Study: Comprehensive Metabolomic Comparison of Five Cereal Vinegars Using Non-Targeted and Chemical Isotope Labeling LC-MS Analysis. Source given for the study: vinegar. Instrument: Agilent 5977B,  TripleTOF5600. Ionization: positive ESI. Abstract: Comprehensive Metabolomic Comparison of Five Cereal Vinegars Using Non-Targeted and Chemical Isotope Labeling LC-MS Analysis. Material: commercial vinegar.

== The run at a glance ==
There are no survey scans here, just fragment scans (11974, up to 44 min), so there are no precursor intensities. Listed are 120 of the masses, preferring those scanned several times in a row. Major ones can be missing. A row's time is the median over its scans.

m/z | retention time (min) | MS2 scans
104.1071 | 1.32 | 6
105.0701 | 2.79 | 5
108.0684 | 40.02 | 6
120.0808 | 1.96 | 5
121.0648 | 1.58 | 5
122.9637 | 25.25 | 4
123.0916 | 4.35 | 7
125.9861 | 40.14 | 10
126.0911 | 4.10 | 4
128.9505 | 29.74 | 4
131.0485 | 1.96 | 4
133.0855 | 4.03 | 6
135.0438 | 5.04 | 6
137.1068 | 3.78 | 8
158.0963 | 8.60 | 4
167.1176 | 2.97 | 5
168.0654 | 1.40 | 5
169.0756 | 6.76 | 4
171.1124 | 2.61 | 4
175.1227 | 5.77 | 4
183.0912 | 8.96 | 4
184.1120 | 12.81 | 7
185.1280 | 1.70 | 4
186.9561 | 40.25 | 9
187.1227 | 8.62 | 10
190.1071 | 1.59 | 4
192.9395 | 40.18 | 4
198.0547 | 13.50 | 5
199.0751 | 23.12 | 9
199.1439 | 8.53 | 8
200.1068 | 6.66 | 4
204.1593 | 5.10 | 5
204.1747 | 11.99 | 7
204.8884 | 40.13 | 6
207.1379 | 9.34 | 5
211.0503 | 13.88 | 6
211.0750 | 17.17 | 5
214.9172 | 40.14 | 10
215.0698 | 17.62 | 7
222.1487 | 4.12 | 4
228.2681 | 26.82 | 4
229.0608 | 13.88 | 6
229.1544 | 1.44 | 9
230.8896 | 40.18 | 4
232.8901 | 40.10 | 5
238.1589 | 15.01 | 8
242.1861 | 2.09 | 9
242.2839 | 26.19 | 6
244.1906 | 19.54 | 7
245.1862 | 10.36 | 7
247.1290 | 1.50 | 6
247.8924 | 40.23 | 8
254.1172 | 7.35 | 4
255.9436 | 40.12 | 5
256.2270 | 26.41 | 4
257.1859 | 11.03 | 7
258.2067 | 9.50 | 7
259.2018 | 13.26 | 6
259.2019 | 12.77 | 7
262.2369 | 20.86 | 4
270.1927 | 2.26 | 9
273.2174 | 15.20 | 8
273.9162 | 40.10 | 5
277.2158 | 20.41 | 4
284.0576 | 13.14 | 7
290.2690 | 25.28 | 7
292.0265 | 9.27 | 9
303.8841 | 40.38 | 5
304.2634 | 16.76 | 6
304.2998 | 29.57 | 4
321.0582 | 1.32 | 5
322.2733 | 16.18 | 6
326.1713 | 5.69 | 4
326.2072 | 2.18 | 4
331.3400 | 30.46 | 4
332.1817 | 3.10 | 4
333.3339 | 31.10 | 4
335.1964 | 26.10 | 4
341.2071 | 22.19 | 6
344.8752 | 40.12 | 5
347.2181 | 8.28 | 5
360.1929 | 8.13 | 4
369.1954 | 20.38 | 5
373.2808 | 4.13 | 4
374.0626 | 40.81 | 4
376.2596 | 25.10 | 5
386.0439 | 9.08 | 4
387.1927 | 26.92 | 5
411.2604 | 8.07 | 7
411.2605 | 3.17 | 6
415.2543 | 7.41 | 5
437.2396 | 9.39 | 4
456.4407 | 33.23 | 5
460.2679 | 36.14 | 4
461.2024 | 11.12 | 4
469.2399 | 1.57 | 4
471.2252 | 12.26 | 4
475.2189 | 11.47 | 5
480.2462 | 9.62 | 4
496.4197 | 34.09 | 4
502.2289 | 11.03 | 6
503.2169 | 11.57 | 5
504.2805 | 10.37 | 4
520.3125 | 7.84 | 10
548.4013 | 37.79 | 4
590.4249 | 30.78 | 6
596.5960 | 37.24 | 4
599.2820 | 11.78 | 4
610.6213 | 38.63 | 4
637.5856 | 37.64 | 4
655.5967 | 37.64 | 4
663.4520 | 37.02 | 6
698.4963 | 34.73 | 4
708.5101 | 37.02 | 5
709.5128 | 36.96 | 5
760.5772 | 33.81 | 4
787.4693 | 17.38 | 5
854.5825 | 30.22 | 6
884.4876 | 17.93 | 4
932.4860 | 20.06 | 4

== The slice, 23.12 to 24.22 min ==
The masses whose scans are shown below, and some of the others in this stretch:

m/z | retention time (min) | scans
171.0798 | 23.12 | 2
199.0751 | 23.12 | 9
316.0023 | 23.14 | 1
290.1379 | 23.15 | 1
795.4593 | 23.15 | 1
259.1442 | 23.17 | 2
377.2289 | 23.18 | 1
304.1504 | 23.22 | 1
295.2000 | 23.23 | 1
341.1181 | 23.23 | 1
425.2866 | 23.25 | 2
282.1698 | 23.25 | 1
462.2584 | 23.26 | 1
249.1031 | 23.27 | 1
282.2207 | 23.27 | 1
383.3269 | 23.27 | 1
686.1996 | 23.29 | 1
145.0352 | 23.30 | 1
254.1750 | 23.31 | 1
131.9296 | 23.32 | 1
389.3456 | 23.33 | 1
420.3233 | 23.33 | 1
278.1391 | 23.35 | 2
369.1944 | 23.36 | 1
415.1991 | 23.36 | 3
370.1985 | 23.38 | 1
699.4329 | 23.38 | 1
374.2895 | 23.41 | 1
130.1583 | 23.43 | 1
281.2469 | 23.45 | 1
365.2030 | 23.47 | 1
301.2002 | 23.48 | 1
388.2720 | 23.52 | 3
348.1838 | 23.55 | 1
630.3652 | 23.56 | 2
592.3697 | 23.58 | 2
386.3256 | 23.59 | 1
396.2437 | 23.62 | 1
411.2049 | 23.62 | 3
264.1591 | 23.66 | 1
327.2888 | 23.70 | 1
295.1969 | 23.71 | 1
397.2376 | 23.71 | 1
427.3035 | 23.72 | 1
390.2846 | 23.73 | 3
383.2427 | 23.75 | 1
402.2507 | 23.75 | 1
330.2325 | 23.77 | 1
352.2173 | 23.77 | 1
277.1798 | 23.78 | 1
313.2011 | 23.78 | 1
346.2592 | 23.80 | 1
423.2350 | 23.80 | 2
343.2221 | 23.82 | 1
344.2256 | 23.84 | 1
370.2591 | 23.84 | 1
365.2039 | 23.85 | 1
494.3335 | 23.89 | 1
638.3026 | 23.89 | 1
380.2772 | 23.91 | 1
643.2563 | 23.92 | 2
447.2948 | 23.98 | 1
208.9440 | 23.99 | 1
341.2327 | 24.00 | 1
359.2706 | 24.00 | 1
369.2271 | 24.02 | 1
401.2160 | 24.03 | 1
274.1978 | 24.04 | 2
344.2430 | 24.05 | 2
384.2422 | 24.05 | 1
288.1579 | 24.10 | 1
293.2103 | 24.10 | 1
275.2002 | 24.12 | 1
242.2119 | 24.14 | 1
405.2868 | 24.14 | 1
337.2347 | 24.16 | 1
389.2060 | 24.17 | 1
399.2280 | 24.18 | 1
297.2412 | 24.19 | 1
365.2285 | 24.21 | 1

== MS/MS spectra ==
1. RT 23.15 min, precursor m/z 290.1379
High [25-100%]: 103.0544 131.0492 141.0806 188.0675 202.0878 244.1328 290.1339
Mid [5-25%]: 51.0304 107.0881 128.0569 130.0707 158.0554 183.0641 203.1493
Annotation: Ion C16H20NO4+, likely [M+H]+ of C16H19NO4; structure open.
Assigned peaks: 244.1328 = C15H18NO2+ loss of CH2O2; 202.0878 = C12H12NO2+ loss of C4H8O2; 183.0641 = C9H11O4+ loss of C7H9N; 131.0492 = C9H7O+ loss of C7H13NO3; 103.0544 = C8H7+ loss of C8H13NO4

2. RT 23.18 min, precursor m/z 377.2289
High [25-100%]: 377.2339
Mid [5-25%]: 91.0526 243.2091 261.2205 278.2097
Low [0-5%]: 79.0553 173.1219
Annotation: Formula candidates: C20H34NaO5+, score 0.10. Fragments with one fitting formula: 79.0553 C6H7+.

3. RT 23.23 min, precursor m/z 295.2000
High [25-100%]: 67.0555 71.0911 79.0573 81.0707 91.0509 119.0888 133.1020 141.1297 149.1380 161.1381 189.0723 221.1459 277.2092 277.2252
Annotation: Ion formula probably C16H27N2O3+.

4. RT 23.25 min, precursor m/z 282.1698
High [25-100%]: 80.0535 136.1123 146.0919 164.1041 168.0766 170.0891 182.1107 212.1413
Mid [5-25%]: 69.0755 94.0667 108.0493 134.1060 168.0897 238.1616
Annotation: Losses from the precursor: C6H10O4 to 136.1123. Fragments with one fitting formula: 146.0919 C5H12N3O2+, 136.1123 C9H14N+.

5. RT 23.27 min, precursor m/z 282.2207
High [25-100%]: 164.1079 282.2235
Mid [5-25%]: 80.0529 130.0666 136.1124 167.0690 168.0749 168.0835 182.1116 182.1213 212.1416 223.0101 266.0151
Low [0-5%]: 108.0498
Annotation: Fragments with one fitting formula: 136.1124 C9H14N+.

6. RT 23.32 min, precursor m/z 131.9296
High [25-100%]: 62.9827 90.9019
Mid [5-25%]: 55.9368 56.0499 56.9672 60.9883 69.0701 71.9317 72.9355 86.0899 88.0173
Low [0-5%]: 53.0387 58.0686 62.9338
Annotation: Reads as inorganic or metal-containing ion.

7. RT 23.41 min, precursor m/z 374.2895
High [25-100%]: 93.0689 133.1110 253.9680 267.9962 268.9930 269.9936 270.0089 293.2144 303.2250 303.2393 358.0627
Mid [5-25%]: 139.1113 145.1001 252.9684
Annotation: Unassigned.

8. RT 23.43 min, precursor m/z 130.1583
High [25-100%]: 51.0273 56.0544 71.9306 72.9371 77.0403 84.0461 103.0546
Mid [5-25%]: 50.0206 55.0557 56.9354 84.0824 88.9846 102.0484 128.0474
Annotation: Ion formula probably C8H20N+. The call may need more than this one scan. Much of the strong signal is not assigned to this ion.

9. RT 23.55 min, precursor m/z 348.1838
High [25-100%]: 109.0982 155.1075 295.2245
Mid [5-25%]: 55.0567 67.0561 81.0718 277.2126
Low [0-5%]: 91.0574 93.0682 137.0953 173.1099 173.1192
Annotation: Ion formula probably C16H30NO5S+.

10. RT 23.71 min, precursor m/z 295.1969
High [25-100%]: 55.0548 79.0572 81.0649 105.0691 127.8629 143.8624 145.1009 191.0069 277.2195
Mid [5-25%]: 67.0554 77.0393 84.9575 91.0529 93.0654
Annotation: Fragments with one fitting formula: 77.0393 C6H5+, 67.0554 C5H7+, 55.0548 C4H7+.

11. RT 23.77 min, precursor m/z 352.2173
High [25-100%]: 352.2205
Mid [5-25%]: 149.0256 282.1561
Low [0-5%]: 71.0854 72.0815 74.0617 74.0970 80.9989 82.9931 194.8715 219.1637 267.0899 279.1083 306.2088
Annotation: Fragments with one fitting formula: 74.0970 C4H12N+, 72.0815 C4H10N+, 71.0854 C5H11+.

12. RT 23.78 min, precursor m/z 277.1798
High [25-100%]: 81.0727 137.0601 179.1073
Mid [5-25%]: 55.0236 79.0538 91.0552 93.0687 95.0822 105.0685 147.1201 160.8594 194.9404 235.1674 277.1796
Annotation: Ion C17H25O3+, likely [M+H]+ of C17H24O3; structure open.

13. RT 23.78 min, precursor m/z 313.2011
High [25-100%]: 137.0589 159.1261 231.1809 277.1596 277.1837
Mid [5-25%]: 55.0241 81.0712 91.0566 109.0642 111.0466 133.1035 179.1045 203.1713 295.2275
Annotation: Ion formula probably C17H29O5+. Much of the strong signal is not assigned to this ion.

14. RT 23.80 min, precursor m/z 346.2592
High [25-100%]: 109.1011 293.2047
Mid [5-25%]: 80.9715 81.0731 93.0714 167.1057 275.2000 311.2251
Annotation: Ion formula probably C18H36NO5+. Much of the strong signal is not assigned to this ion.

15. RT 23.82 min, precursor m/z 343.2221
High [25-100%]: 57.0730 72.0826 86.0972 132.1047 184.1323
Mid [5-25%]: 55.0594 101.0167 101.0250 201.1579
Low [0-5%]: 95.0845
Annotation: Ion C17H31N2O5+, likely [M+H]+ of C17H30N2O5; structure open. Class: Carboxylic acids and derivatives.
Assigned peaks: 184.1323 = C10H18NO2+ loss of C7H13NO3; 86.0972 = C5H12N+

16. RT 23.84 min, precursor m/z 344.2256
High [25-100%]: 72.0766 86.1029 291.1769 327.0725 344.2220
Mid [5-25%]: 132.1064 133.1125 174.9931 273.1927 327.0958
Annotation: Ion formula probably C17H31N2O5+. The selected precursor is its M+1 isotope peak.

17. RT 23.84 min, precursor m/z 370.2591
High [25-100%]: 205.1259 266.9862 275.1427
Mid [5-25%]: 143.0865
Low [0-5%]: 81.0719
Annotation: Ion formula probably C20H36NO5+. Much of the strong signal is not assigned to this ion.

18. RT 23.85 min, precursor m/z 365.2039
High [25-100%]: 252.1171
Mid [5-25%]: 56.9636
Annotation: Ion formula probably C17H30N2NaO5+. This ion alone may not settle the call.

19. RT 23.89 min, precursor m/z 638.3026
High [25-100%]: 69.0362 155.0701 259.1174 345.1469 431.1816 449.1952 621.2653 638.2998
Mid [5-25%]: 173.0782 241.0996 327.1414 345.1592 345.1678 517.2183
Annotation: Ion formula C28H48NO15+; adduct and structure open. Class: Carboxylic acids and derivatives. This ion alone may not settle the call.
Assigned peaks: 638.2998 = C28H48NO15+ precursor; 517.2183 = C23H35NO12+•; 431.1816 = C19H29NO10+•; 345.1678 = C20H25O5+; 345.1592 = C19H23NO5+•; 345.1469 = C23H21O3+; 259.1174 = C12H19O6+; 155.0701 = C8H11O3+

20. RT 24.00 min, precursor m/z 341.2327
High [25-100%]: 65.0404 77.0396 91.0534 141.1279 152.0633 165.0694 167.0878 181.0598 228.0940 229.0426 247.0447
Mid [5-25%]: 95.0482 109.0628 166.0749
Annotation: Fragments with one fitting formula: 77.0396 C6H5+.

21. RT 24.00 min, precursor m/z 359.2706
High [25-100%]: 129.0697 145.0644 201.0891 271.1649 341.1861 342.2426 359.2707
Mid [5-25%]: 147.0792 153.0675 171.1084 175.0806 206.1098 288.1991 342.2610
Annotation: Fragments with one fitting formula: 129.0697 C10H9+.

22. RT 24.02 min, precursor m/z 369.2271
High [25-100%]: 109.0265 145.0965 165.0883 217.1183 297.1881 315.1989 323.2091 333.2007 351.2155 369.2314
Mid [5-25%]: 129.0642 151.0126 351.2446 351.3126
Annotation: Ion C20H33O6+, likely [M+H]+ of C20H32O6; structure open. Much of the strong signal is not assigned to this ion.

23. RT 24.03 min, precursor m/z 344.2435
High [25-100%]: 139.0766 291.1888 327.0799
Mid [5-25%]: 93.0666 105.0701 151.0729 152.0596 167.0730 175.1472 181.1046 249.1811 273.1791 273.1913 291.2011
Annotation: Ion formula probably C18H34NO5+. Much of the strong signal is not assigned to this ion.

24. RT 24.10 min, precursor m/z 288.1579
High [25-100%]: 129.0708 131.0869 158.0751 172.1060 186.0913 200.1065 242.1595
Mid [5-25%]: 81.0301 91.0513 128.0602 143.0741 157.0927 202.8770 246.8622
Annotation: Fragments with one fitting formula: 131.0869 C10H11+.

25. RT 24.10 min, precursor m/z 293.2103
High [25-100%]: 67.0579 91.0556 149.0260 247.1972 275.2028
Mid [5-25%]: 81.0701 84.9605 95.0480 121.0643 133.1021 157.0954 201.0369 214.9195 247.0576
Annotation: Ion formula C18H29O3+; adduct and structure open.

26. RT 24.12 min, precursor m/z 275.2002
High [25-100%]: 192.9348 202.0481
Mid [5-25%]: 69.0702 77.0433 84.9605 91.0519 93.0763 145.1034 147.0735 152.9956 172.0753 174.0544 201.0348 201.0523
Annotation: Ion formula probably C18H27O2+. Much of the strong signal is not assigned to this ion.

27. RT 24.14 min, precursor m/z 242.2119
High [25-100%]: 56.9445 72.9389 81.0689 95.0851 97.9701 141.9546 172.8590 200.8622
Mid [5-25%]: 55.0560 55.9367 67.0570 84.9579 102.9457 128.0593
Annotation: Ion formula probably C14H28NO2+. Much of the strong signal is not assigned to this ion.

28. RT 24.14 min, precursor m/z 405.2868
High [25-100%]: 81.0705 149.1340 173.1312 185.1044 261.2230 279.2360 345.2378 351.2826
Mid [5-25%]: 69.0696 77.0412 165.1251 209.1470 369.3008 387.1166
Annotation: Fragments with one fitting formula: 81.0705 C6H9+, 69.0696 C5H9+.

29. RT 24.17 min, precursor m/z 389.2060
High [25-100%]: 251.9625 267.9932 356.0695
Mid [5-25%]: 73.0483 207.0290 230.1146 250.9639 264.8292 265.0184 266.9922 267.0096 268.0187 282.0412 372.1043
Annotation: Ion formula probably C21H29N2O5+. Much of the strong signal is not assigned to this ion.

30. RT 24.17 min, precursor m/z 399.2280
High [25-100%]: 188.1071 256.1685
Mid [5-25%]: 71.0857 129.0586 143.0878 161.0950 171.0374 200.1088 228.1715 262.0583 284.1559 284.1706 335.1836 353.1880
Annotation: Losses from the precursor: C2H6O to 353.1880. Fragments with one fitting formula: 71.0857 C5H11+.

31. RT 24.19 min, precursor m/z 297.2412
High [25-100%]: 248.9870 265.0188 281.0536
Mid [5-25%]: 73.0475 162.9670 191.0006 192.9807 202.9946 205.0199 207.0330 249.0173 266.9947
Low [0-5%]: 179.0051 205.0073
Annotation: Reads as siloxane background ion.

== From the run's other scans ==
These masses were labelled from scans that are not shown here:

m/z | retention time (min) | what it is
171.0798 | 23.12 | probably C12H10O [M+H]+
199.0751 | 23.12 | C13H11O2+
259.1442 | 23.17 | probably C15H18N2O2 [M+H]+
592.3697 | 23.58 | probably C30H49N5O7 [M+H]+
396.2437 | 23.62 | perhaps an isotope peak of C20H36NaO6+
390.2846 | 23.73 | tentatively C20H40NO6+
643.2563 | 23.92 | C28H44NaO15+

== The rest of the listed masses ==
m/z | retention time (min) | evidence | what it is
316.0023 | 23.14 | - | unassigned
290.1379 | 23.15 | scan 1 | probably C16H19NO4 [M+H]+
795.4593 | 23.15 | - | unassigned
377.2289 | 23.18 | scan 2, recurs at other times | unassigned (perhaps background, or a peak's tail)
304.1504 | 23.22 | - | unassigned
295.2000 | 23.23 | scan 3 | tentatively C16H27N2O3+
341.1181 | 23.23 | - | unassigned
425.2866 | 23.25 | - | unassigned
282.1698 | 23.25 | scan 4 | unassigned
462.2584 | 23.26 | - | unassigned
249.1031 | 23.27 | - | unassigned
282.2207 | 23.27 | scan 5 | unassigned
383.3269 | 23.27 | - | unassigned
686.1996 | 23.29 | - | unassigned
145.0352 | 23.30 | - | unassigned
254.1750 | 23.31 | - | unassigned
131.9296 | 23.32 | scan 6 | probably an inorganic or metal-containing ion
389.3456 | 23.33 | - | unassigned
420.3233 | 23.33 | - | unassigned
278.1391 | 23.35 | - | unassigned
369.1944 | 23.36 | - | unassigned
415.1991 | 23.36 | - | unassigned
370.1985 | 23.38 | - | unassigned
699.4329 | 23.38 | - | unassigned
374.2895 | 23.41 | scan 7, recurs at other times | unassigned (perhaps background, or a peak's tail)
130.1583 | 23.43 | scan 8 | tentatively C8H20N+ (the spectrum may be mixed)
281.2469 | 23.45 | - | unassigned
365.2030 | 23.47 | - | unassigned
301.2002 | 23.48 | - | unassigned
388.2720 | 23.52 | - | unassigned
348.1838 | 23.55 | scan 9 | tentatively C16H30NO5S+
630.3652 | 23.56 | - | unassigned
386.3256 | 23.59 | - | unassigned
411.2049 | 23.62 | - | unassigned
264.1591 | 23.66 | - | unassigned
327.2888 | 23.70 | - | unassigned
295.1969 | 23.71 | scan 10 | unassigned
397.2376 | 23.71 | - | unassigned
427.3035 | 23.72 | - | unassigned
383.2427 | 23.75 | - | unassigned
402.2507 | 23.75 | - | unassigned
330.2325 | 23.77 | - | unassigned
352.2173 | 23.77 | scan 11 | unassigned
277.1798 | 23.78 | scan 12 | probably C17H24O3 [M+H]+
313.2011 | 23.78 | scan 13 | tentatively C17H29O5+ (the spectrum may be mixed)
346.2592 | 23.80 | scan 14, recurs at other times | tentatively C18H36NO5+ (the spectrum may be mixed) (perhaps background, or a peak's tail)
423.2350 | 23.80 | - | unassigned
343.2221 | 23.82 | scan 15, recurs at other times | probably C17H30N2O5 [M+H]+ (perhaps background, or a peak's tail)
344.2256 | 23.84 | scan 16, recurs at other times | perhaps an isotope peak of C17H31N2O5+ (perhaps background, or a peak's tail)
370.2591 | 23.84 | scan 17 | tentatively C20H36NO5+ (the spectrum may be mixed)
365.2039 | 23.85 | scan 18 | tentatively C17H30N2NaO5+
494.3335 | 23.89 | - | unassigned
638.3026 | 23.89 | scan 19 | probably C28H48NO15+
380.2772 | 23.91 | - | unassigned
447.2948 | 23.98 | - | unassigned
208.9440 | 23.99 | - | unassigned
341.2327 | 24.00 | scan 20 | unassigned
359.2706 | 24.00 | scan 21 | unassigned
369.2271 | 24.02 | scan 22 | probably C20H32O6 [M+H]+ (the spectrum may be mixed)
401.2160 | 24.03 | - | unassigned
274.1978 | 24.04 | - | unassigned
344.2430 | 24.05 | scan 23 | tentatively C18H34NO5+ (the spectrum may be mixed)
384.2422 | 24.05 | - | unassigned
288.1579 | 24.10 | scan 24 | unassigned
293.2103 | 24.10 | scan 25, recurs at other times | probably C18H29O3+ (perhaps background, or a peak's tail)
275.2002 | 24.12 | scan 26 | tentatively C18H27O2+ (the spectrum may be mixed)
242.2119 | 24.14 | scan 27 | tentatively C14H28NO2+ (the spectrum may be mixed)
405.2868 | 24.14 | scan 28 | unassigned
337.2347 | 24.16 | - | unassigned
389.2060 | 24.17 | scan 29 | tentatively C21H29N2O5+ (the spectrum may be mixed)
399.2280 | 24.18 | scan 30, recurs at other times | unassigned (perhaps background, or a peak's tail)
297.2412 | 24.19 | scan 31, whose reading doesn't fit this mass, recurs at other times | unassigned (perhaps background, or a peak's tail)
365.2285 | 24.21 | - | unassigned